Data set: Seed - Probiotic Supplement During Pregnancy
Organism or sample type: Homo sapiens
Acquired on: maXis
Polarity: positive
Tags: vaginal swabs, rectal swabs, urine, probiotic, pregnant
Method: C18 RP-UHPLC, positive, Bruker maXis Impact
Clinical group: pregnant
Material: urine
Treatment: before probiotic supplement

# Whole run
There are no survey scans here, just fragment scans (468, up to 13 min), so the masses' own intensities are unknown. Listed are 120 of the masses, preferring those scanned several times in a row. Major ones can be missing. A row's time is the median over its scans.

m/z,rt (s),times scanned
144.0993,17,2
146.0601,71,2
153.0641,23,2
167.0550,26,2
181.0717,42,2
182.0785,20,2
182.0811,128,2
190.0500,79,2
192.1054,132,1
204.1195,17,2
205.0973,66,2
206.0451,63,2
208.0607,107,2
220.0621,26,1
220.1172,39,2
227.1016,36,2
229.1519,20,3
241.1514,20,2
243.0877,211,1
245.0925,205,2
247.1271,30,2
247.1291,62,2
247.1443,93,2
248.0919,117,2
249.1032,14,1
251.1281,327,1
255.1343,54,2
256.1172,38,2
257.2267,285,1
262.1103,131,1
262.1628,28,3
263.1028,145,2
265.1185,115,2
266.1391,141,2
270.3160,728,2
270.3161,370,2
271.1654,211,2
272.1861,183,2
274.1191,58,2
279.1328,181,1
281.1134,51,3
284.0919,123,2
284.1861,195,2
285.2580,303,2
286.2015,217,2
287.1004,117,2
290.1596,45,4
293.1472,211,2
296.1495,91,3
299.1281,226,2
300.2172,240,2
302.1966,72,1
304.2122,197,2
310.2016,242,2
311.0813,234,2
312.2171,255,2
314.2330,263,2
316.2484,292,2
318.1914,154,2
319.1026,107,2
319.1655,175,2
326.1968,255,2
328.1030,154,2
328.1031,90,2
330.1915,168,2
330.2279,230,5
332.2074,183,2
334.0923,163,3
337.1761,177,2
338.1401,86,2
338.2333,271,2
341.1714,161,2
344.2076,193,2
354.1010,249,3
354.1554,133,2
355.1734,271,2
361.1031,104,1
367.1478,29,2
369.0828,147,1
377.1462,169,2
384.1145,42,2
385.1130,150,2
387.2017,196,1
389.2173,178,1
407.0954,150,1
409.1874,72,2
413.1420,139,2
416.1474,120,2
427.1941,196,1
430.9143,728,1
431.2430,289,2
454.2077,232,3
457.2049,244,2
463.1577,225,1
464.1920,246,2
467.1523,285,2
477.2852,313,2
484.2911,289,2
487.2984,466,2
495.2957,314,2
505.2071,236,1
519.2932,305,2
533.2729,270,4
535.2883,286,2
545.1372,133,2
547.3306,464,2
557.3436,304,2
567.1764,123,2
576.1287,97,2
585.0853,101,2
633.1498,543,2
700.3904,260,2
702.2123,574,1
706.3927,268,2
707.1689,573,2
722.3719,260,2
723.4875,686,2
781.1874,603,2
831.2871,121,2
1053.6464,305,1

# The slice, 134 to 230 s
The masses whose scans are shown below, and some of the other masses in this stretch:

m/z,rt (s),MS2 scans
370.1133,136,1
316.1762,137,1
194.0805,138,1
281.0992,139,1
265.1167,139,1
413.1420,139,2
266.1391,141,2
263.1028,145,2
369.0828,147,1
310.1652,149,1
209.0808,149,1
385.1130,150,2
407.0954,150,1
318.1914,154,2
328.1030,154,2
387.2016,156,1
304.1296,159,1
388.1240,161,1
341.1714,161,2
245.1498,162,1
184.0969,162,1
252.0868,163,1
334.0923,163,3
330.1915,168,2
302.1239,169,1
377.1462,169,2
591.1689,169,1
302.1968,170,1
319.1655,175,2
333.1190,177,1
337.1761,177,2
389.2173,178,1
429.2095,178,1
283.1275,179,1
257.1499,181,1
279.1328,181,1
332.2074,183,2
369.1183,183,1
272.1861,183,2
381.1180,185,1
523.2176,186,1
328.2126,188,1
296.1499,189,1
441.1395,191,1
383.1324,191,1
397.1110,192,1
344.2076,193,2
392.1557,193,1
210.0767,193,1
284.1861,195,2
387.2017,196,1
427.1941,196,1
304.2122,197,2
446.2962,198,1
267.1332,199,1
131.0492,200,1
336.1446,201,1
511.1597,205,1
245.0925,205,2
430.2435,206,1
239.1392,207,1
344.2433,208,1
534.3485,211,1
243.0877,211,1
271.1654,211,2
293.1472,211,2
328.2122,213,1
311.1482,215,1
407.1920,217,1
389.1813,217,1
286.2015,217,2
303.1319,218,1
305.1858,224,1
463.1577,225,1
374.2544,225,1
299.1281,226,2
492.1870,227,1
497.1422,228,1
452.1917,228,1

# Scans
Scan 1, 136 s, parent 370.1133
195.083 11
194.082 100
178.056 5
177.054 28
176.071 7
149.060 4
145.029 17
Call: Ion C16H20NO9+, likely [M+H]+ of C16H19NO9; structure open.
Peak formulas, by exact mass: m/z 145.029 C9H5O2+; m/z 149.060 C9H9O2+; m/z 176.071 C10H10NO2+; m/z 177.054 C10H9O3+; m/z 194.082 C10H12NO3+
Structure candidates for C16H19NO9 [M+H]+, most likely first: COc1cc(C=CC(N)=O)ccc1OC1OC(C(=O)O)C(O)C(O)C1O (in silico) (14%); none of these (86%)

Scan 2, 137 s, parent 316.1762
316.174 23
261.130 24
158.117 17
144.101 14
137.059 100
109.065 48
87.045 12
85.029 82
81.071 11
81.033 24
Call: Lipid: CAR 8:2;O2 (C15H25NO6, [M+H]+).
Peak formulas, by exact mass: m/z 81.033 C5H5O+; m/z 81.071 C6H9+; m/z 85.029 C4H5O2+; m/z 87.045 C4H7O2+; m/z 109.065 C7H9O+; m/z 137.059 C8H9O2+; m/z 144.101 C7H14NO2+; m/z 158.117 C8H16NO2+; m/z 316.174 C15H26NO6+ precursor

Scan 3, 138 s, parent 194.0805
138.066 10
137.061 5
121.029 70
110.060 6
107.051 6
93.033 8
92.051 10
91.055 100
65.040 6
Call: Tentative composition C10H12NO3+. A better scan would help confirm this.
Peak formulas, by exact mass: m/z 91.055 C7H7+; m/z 93.033 C6H5O+; m/z 110.060 C6H8NO+ (loss of C4H4O2); m/z 121.029 C7H5O2+ (loss of C3H7NO)

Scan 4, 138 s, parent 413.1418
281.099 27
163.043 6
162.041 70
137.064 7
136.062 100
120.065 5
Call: Neutral formula C15H20N6O8 ([M+H]+); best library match N6-Threonylcarbamoyladenosine, SMILES CC(O)C(NC(=O)Nc1ncnc2c1ncn2C1OC(CO)C(O)C1O)C(=O)O.
Peak formulas, by exact mass: m/z 120.065 C4H10NO3+; m/z 136.062 C5H6N5+ protonated adenine; m/z 162.041 C6H4N5O+; m/z 281.099 C10H13N6O4+

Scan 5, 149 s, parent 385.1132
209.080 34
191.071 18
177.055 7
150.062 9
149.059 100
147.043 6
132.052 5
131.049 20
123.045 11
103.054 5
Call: The ion is C17H21O10+.
Peak formulas, by exact mass: m/z 103.054 C8H7+; m/z 131.049 C9H7O+; m/z 149.059 C9H9O2+; m/z 177.055 C10H9O3+; m/z 191.071 C11H11O3+; m/z 209.080 C11H13O4+

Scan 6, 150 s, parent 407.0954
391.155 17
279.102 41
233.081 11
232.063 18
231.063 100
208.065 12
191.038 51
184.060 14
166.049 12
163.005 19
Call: Tentative composition C17H20NaO10+. Another ion of the same compound would help confirm this.

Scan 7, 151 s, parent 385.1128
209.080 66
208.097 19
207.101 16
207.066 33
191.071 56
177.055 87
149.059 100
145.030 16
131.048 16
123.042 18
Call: Tentative composition C17H21O10+. A better scan would help confirm this.
Peak formulas, by exact mass: m/z 149.059 C9H9O2+; m/z 177.055 C10H9O3+; m/z 191.071 C11H11O3+; m/z 207.101 C12H15O3+

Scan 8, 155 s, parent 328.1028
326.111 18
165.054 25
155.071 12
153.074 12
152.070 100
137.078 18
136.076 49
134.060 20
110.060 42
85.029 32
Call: Acetaminophen glucuronide, CC(=O)Nc1ccc(OC2OC(C(=O)O)C(O)C(O)C2O)cc1 or a close isomer (C14H17NO8, [M+H]+). Likely class: Organooxygen compounds.
Peak formulas, by exact mass: m/z 85.029 C4H5O2+; m/z 110.060 C6H8NO+; m/z 134.060 C8H8NO+; m/z 136.076 C8H10NO+; m/z 152.070 C8H10NO2+; m/z 155.071 C8H11O3+; m/z 165.054 C9H9O3+
Structure candidates for C14H17NO8 [M+H]+, most likely first: Acetaminophen glucuronide, CC(=O)Nc1ccc(OC2OC(C(=O)O)C(O)C(O)C2O)cc1 (48%); CC(=O)Nc1ccccc1OC1OC(C(=O)O)C(O)C(O)C1O (16%); CC(=O)Nc1ccc(OC(=O)C2OC(O)C(O)C(O)C2O)cc1 (3%); none of these (33%)

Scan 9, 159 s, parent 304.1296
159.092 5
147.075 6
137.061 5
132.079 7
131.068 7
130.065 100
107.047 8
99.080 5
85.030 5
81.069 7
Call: Ion C15H18N3O4+, likely [M+H]+ of C15H17N3O4; structure open.
Peak formulas, by exact mass: m/z 81.069 C6H9+; m/z 99.080 C6H11O+; m/z 130.065 C9H8N+; m/z 159.092 C10H11N2+
Structure candidates for C15H17N3O4 [M+H]+, most likely first: indol-3-ylacetylglutamine, NC(=O)CCC(NC(=O)Cc1c[nH]c2ccccc12)C(=O)O (15%); none of these (85%)

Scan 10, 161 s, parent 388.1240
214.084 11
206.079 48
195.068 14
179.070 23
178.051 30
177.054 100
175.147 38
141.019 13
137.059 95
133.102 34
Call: Tentative composition C16H22NO10+.
Peak formulas, by exact mass: m/z 133.102 C10H13+; m/z 137.059 C8H9O2+; m/z 141.019 C6H5O4+; m/z 175.147 C13H19+; m/z 177.054 C10H9O3+; m/z 178.051 C9H8NO3+; m/z 179.070 C10H11O3+; m/z 195.068 C13H9NO+•; m/z 214.084 C10H14O5+•

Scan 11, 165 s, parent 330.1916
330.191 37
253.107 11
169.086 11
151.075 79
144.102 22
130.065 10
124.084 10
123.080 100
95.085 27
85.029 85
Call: Fragments are those of a acylcarnitine. Mass fits CAR 9:2;O2, C16H27NO6, as [M+H]+.
Peak formulas, by exact mass: m/z 85.029 C4H5O2+; m/z 95.085 C7H11+; m/z 123.080 C8H11O+; m/z 130.065 C9H8N+; m/z 144.102 C7H14NO2+; m/z 151.075 C9H11O2+; m/z 169.086 C9H13O3+; m/z 253.107 C13H17O5+; m/z 330.191 C16H28NO6+ precursor

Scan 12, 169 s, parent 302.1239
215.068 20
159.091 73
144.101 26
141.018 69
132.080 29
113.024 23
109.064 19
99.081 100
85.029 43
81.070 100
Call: Tentative composition C13H20NO7+.
Peak formulas, by exact mass: m/z 81.070 C6H9+; m/z 85.029 C4H5O2+; m/z 99.081 C6H11O+; m/z 109.064 C7H9O+; m/z 113.024 C5H5O3+; m/z 141.018 C6H5O4+

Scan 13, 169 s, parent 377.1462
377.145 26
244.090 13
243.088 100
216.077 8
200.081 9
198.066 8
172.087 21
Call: Putatively Riboflavin (C17H20N4O6, [M+H]+): C(C(O)C(O)C(O)CO)n1c2nc(=O)[nH]c(=O)c-2nc2cc(C)c(C)cc21.
Peak formulas, by exact mass: m/z 172.087 C10H10N3+; m/z 198.066 C11H8N3O+; m/z 200.081 C11H10N3O+; m/z 243.088 C12H11N4O2+; m/z 377.145 C17H21N4O6+ precursor

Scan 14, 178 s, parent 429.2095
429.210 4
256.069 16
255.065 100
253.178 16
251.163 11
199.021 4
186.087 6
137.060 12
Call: The ion is C19H34NaO9+. Another ion of the same compound would help confirm this. Some main peaks are unassigned, so the spectrum may be mixed.

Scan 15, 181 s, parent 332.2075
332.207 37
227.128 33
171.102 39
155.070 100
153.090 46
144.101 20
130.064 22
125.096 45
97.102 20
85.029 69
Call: CAR 9:1;O2, C16H29NO6, [M+H]+; acylcarnitine by its class-specific fragments.
Peak formulas, by exact mass: m/z 85.029 C4H5O2+; m/z 97.102 C7H13+; m/z 125.096 C8H13O+; m/z 130.064 C9H8N+; m/z 144.101 C7H14NO2+; m/z 153.090 C9H13O2+; m/z 155.070 C8H11O3+; m/z 171.102 C9H15O3+; m/z 227.128 C12H19O4+; m/z 332.207 C16H30NO6+ precursor

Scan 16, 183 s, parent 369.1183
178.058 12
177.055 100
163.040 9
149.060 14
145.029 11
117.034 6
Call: Tentatively 3-O-Feruloylquinic acid, COc1cc(C=CC(=O)OC2CC(O)(C(=O)O)CC(O)C2O)ccc1O (C17H20O9, [M+H]+). Likely class: Organooxygen compounds.
Peak formulas, by exact mass: m/z 117.034 C8H5O+; m/z 145.029 C9H5O2+; m/z 149.060 C9H9O2+; m/z 163.040 C9H7O3+; m/z 177.055 C10H9O3+
Structure candidates for C17H20O9 [M+H]+, most likely first: 3-O-Feruloylquinic acid, COc1cc(C=CC(=O)OC2CC(O)(C(=O)O)CC(O)C2O)ccc1O (67%); COc1ccc(C=CC(=O)OC2CC(O)(C(=O)O)CC(O)C2O)cc1O (8%); 4-Feruloylquinic acid, COc1cc(C=CC(=O)OC2C(O)CC(O)(C(=O)O)CC2O)ccc1O (4%); none of these (21%)

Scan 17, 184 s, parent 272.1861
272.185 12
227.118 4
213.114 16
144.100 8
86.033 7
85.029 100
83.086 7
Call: CAR 7:1, C14H25NO4, [M+H]+; acylcarnitine by its class-specific fragments.
Peak formulas, by exact mass: m/z 83.086 C6H11+; m/z 85.029 C4H5O2+; m/z 272.185 C14H26NO4+ precursor

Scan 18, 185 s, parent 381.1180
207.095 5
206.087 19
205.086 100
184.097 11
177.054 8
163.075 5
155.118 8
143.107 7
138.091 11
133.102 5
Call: Tentative composition C18H21O9+. A better scan would help confirm this.
Peak formulas, by exact mass: m/z 133.102 C10H13+; m/z 143.107 C8H15O2+; m/z 163.075 C10H11O2+; m/z 177.054 C10H9O3+; m/z 205.086 C12H13O3+

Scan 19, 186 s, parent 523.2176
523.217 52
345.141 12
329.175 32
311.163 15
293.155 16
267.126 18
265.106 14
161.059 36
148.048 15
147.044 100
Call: No formula scored well. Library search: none.

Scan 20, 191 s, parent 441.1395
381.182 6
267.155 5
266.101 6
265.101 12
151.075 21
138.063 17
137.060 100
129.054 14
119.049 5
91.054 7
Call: Fragments with one fitting formula: 91.054 C7H7+. Formula candidates: C17H27N2NaO8P+, score 0.30. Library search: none.

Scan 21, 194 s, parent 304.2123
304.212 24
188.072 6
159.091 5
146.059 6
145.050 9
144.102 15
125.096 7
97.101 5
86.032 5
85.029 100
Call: Level 3: CAR 8:0;O | C15H29NO5 | [M+H]+.
Peak formulas, by exact mass: m/z 85.029 C4H5O2+; m/z 97.101 C7H13+; m/z 125.096 C8H13O+; m/z 144.102 C7H14NO2+; m/z 145.050 C6H9O4+; m/z 146.059 C9H8NO+; m/z 304.212 C15H30NO5+ precursor

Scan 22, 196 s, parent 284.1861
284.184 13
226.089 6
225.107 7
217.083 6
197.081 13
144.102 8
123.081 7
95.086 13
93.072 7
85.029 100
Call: The ion is C15H26NO4+. Likely class: Fatty Acyls.
Peak formulas, by exact mass: m/z 85.029 C4H5O2+; m/z 95.086 C7H11+; m/z 123.081 C8H11O+; m/z 144.102 C7H14NO2+; m/z 197.081 C10H13O4+ (loss of C5H13N); m/z 284.184 C15H26NO4+ precursor

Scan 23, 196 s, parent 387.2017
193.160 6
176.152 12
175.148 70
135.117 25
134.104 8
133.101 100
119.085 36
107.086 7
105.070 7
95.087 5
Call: Ion C19H31O8+, likely [M+H]+ of C19H30O8; structure open.
Peak formulas, by exact mass: m/z 105.070 C8H9+; m/z 107.086 C8H11+; m/z 119.085 C9H11+; m/z 133.101 C10H13+; m/z 135.117 C10H15+; m/z 175.148 C13H19+

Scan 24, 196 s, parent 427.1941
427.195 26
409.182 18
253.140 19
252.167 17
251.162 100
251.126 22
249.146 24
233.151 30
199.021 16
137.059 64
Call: Tentative composition C19H32NaO9+.
Peak formulas, by exact mass: m/z 137.059 C8H9O2+; m/z 199.021 C6H8NaO6+; m/z 233.151 C13H22NaO2+; m/z 249.146 C13H22NaO3+; m/z 251.126 C12H20NaO4+; m/z 251.162 C13H24NaO3+; m/z 253.140 C12H22NaO4+; m/z 409.182 C19H30NaO8+ (loss of H2O); m/z 427.195 C19H32NaO9+ precursor

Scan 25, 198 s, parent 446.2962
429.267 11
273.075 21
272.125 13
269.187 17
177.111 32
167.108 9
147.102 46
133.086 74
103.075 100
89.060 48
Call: Ion C19H44NO10+, likely [M+NH4]+ of C19H40O10; structure open.
Peak formulas, by exact mass: m/z 89.060 C4H9O2+; m/z 103.075 C5H11O2+; m/z 133.086 C6H13O3+; m/z 147.102 C7H15O3+

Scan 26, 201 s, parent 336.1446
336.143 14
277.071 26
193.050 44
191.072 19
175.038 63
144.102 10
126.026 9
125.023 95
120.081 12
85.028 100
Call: Ion C17H22NO6+, likely [M+H]+ of C17H21NO6; structure open.
Peak formulas, by exact mass: m/z 85.028 C4H5O2+; m/z 120.081 C8H10N+; m/z 125.023 C6H5O3+; m/z 144.102 C7H14NO2+; m/z 175.038 C10H7O3+; m/z 191.072 C14H9N+•; m/z 193.050 C10H9O4+; m/z 277.071 C14H13O6+ (loss of C3H9N); m/z 336.143 C17H22NO6+ precursor
Structure candidates for C17H21NO6 [M+H]+, most likely first: C[N+](C)(C)CC(CC(=O)[O-])OC(=O)c1ccc(Cc2ccco2)o1 (in silico) (17%); C[N+](C)(C)CC(CC(=O)[O-])OC(=O)C=CC=CC(=O)c1ccco1 (in silico) (3%); none of these (80%)

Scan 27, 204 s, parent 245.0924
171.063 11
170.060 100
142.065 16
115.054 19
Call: Ion C13H13N2O3+, likely [M+H]+ of C13H12N2O3; structure open.
Peak formulas, by exact mass: m/z 115.054 C9H7+; m/z 142.065 C10H8N+; m/z 170.060 C11H8NO+ (loss of C2H5NO2)

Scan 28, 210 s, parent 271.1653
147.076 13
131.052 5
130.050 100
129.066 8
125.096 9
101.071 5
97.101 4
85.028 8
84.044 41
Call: Ion C13H23N2O4+, likely [M+H]+ of C13H22N2O4; structure open.
Peak formulas, by exact mass: m/z 84.044 C4H6NO+; m/z 85.028 C4H5O2+; m/z 97.101 C7H13+; m/z 101.071 C4H9N2O+; m/z 125.096 C8H13O+; m/z 129.066 C5H9N2O2+; m/z 130.050 C5H8NO3+; m/z 147.076 C5H11N2O3+

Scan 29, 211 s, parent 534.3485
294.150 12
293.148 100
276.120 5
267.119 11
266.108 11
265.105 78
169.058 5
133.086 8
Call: Tentative composition C23H52NO12+. This spectrum alone may not be enough to confirm it.

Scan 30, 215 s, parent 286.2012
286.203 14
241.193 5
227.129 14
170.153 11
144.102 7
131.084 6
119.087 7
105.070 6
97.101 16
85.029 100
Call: Fragments are those of a acylcarnitine. Mass fits CAR 8:1, C15H27NO4, as [M+H]+.
Peak formulas, by exact mass: m/z 85.029 C4H5O2+; m/z 97.101 C7H13+; m/z 105.070 C8H9+; m/z 144.102 C7H14NO2+; m/z 286.203 C15H28NO4+ precursor

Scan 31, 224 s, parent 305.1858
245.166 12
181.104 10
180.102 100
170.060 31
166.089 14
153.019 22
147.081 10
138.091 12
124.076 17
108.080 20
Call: Tentative composition C17H25N2O3+.
Peak formulas, by exact mass: m/z 108.080 C7H10N+; m/z 124.076 C7H10NO+; m/z 138.091 C8H12NO+; m/z 147.081 C10H11O+; m/z 180.102 C10H14NO2+; m/z 245.166 C15H21N2O+ (loss of C2H4O2)

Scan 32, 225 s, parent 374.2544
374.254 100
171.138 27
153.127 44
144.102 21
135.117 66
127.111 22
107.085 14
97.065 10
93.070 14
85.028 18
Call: Ion C19H36NO6+, likely [M+H]+ of C19H35NO6; structure open.
Peak formulas, by exact mass: m/z 85.028 C4H5O2+; m/z 93.070 C7H9+; m/z 97.065 C6H9O+; m/z 107.085 C8H11+; m/z 127.111 C8H15O+; m/z 135.117 C10H15+; m/z 144.102 C7H14NO2+; m/z 153.127 C10H17O+; m/z 171.138 C10H19O2+; m/z 374.254 C19H36NO6+ precursor
Structure candidates for C19H35NO6 [M+H]+, most likely first: CCCCCC(O)C1CCC(CC(=O)OC(CC(=O)[O-])C[N+](C)(C)C)O1 (in silico) (12%); none of these (88%)

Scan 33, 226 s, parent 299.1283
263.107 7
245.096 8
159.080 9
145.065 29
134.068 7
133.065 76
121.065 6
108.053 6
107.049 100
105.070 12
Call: [M+H]+ of Enterolactone (C18H18O4); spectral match. O=C1OCC(Cc2cccc(O)c2)C1Cc1cccc(O)c1.
Peak formulas, by exact mass: m/z 105.070 C8H9+; m/z 107.049 C7H7O+; m/z 121.065 C8H9O+; m/z 133.065 C9H9O+; m/z 145.065 C10H9O+; m/z 159.080 C11H11O+; m/z 245.096 C18H13O+ (loss of 3 H2O); m/z 263.107 C18H15O2+ (loss of 2 H2O)

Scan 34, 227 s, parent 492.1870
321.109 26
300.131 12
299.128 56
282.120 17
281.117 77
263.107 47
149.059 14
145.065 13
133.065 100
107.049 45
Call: Tentatively Enterolactone 3''-glucuronide, O=C1OCC(Cc2cccc(OC3OC(C(=O)O)C(O)C(O)C3O)c2)C1Cc1cccc(O)c1 or a related isomer (C24H26O10, [M+NH4]+).
Peak formulas, by exact mass: m/z 107.049 C7H7O+; m/z 133.065 C9H9O+; m/z 145.065 C10H9O+; m/z 149.059 C9H9O2+; m/z 263.107 C18H15O2+; m/z 281.117 C18H17O3+; m/z 299.128 C18H19O4+
Structure candidates for C24H26O10 [M+NH4]+, most likely first: Enterolactone 3''-glucuronide, O=C1OCC(Cc2cccc(OC3OC(C(=O)O)C(O)C(O)C3O)c2)C1Cc1cccc(O)c1 (26%); Enterolactone 3'-glucuronide, O=C1OCC(Cc2cccc(O)c2)C1Cc1cccc(OC2OC(C(=O)O)C(O)C(O)C2O)c1 (24%); none of these (50%)

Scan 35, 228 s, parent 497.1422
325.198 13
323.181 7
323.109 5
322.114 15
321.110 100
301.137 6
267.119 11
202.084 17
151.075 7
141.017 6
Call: Appears at about the same time as scan 34, and the two masses fit one molecule, C24H26O10, as [M+NH4]+ there and [M+Na]+ here. That would make the ion C24H26NaO10+.
Peak formulas, by exact mass: m/z 151.075 C9H11O2+; m/z 321.110 C18H18NaO4+; m/z 323.109 C14H20NaO7+

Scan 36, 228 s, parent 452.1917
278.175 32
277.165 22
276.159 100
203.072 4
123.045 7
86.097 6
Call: Ion C22H30NO9+, likely [M+H]+ of C22H29NO9; structure open. Likely class: Organooxygen compounds.
Peak formulas, by exact mass: m/z 86.097 C5H12N+; m/z 123.045 C7H7O2+; m/z 276.159 C16H22NO3+; m/z 278.175 C16H24NO3+

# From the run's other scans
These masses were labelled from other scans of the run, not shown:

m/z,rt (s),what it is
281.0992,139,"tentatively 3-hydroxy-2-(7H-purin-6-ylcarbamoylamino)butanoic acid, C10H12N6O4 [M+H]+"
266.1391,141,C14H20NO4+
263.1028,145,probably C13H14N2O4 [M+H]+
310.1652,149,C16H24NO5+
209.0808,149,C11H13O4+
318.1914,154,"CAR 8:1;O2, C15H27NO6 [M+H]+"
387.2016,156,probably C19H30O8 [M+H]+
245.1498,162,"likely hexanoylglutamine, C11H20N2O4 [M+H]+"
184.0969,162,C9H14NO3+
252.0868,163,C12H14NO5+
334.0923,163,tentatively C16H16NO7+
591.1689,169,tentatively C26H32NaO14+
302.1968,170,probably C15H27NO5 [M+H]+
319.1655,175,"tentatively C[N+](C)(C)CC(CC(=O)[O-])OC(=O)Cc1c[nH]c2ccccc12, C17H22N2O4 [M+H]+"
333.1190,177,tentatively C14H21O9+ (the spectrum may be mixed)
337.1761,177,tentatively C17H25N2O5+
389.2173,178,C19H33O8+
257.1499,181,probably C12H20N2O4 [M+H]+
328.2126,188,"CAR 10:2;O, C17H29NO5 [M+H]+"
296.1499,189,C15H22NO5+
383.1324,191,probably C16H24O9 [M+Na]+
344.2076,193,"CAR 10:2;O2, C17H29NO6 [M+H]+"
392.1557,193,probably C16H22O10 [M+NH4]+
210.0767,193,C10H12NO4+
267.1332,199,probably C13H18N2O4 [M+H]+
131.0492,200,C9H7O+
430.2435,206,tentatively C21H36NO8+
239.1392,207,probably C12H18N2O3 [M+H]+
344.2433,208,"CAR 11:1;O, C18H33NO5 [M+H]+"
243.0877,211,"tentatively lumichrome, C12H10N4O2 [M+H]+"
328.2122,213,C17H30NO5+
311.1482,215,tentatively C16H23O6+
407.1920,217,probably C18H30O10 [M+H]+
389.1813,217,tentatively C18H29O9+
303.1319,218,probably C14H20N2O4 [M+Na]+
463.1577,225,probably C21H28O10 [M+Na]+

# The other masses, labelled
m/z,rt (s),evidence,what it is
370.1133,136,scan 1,probably C16H19NO9 [M+H]+
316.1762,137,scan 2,"CAR 8:2;O2, C15H25NO6 [M+H]+"
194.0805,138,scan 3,tentatively C10H12NO3+
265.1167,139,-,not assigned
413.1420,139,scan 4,"putatively N6-Threonylcarbamoyladenosine, C15H20N6O8 [M+H]+"
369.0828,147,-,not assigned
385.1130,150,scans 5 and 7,C17H21O10+
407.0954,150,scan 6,tentatively C17H20NaO10+
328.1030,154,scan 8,"Acetaminophen glucuronide or an isomer, C14H17NO8 [M+H]+"
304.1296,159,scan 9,probably C15H17N3O4 [M+H]+
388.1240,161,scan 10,tentatively C16H22NO10+
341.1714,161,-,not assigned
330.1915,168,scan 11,"CAR 9:2;O2, C16H27NO6 [M+H]+"
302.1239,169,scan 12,tentatively C13H20NO7+
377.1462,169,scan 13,"putatively Riboflavin, C17H20N4O6 [M+H]+"
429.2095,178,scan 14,probably C19H34NaO9+ (the spectrum may be mixed)
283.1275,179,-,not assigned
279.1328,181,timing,probably [M+Na]+ of the molecule that gives 257.1499 (C12H20N2O4)
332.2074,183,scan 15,"CAR 9:1;O2, C16H29NO6 [M+H]+"
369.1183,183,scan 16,"tentatively 3-O-Feruloylquinic acid, C17H20O9 [M+H]+"
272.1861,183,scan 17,"CAR 7:1, C14H25NO4 [M+H]+"
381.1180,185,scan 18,tentatively C18H21O9+
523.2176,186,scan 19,not assigned
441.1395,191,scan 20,not assigned
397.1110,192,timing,probably [M+Na]+ of the molecule that gives 392.1557 (C16H22O10)
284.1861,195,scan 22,C15H26NO4+
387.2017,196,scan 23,probably C19H30O8 [M+H]+
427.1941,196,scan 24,tentatively C19H32NaO9+
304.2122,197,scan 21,"CAR 8:0;O, C15H29NO5 [M+H]+"
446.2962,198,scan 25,probably C19H40O10 [M+NH4]+
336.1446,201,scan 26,probably C17H21NO6 [M+H]+
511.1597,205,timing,probably [2M+Na]+ of the molecule that gives 245.0925 (C13H12N2O3)
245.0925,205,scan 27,probably C13H12N2O3 [M+H]+
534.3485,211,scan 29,tentatively C23H52NO12+
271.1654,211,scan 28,probably C13H22N2O4 [M+H]+
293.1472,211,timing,probably [M+Na]+ of the molecule that gives 271.1654 (C13H22N2O4)
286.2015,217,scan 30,"CAR 8:1, C15H27NO4 [M+H]+"
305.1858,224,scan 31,tentatively C17H25N2O3+
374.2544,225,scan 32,probably C19H35NO6 [M+H]+
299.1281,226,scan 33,"putatively Enterolactone, C18H18O4 [M+H]+"
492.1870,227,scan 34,"tentatively Enterolactone 3''-glucuronide or an isomer, C24H26O10 [M+NH4]+"
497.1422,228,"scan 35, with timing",probably [M+Na]+ of the molecule that gives 492.1870 (tentatively Enterolactone 3''-glucuronide or an isomer)
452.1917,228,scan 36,probably C22H29NO9 [M+H]+

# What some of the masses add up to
- At 181 s, 2 masses probably come from one molecule, C12H20N2O4: 257.1499 [M+H]+ and 279.1328 [M+Na]+.
- At 193 s, 2 masses probably come from one molecule, C16H22O10: 392.1557 [M+NH4]+ and 397.1110 [M+Na]+.
- At 205 s, 2 masses probably come from one molecule, C13H12N2O3: 245.0925 [M+H]+ and 511.1597 [2M+Na]+.
- At 211 s, 2 masses probably come from one molecule, C13H22N2O4: 271.1654 [M+H]+ and 293.1472 [M+Na]+.
- At 227 s, 2 masses probably come from one molecule, tentatively Enterolactone 3''-glucuronide or an isomer (C24H26O10): 492.1870 [M+NH4]+ and 497.1422 [M+Na]+.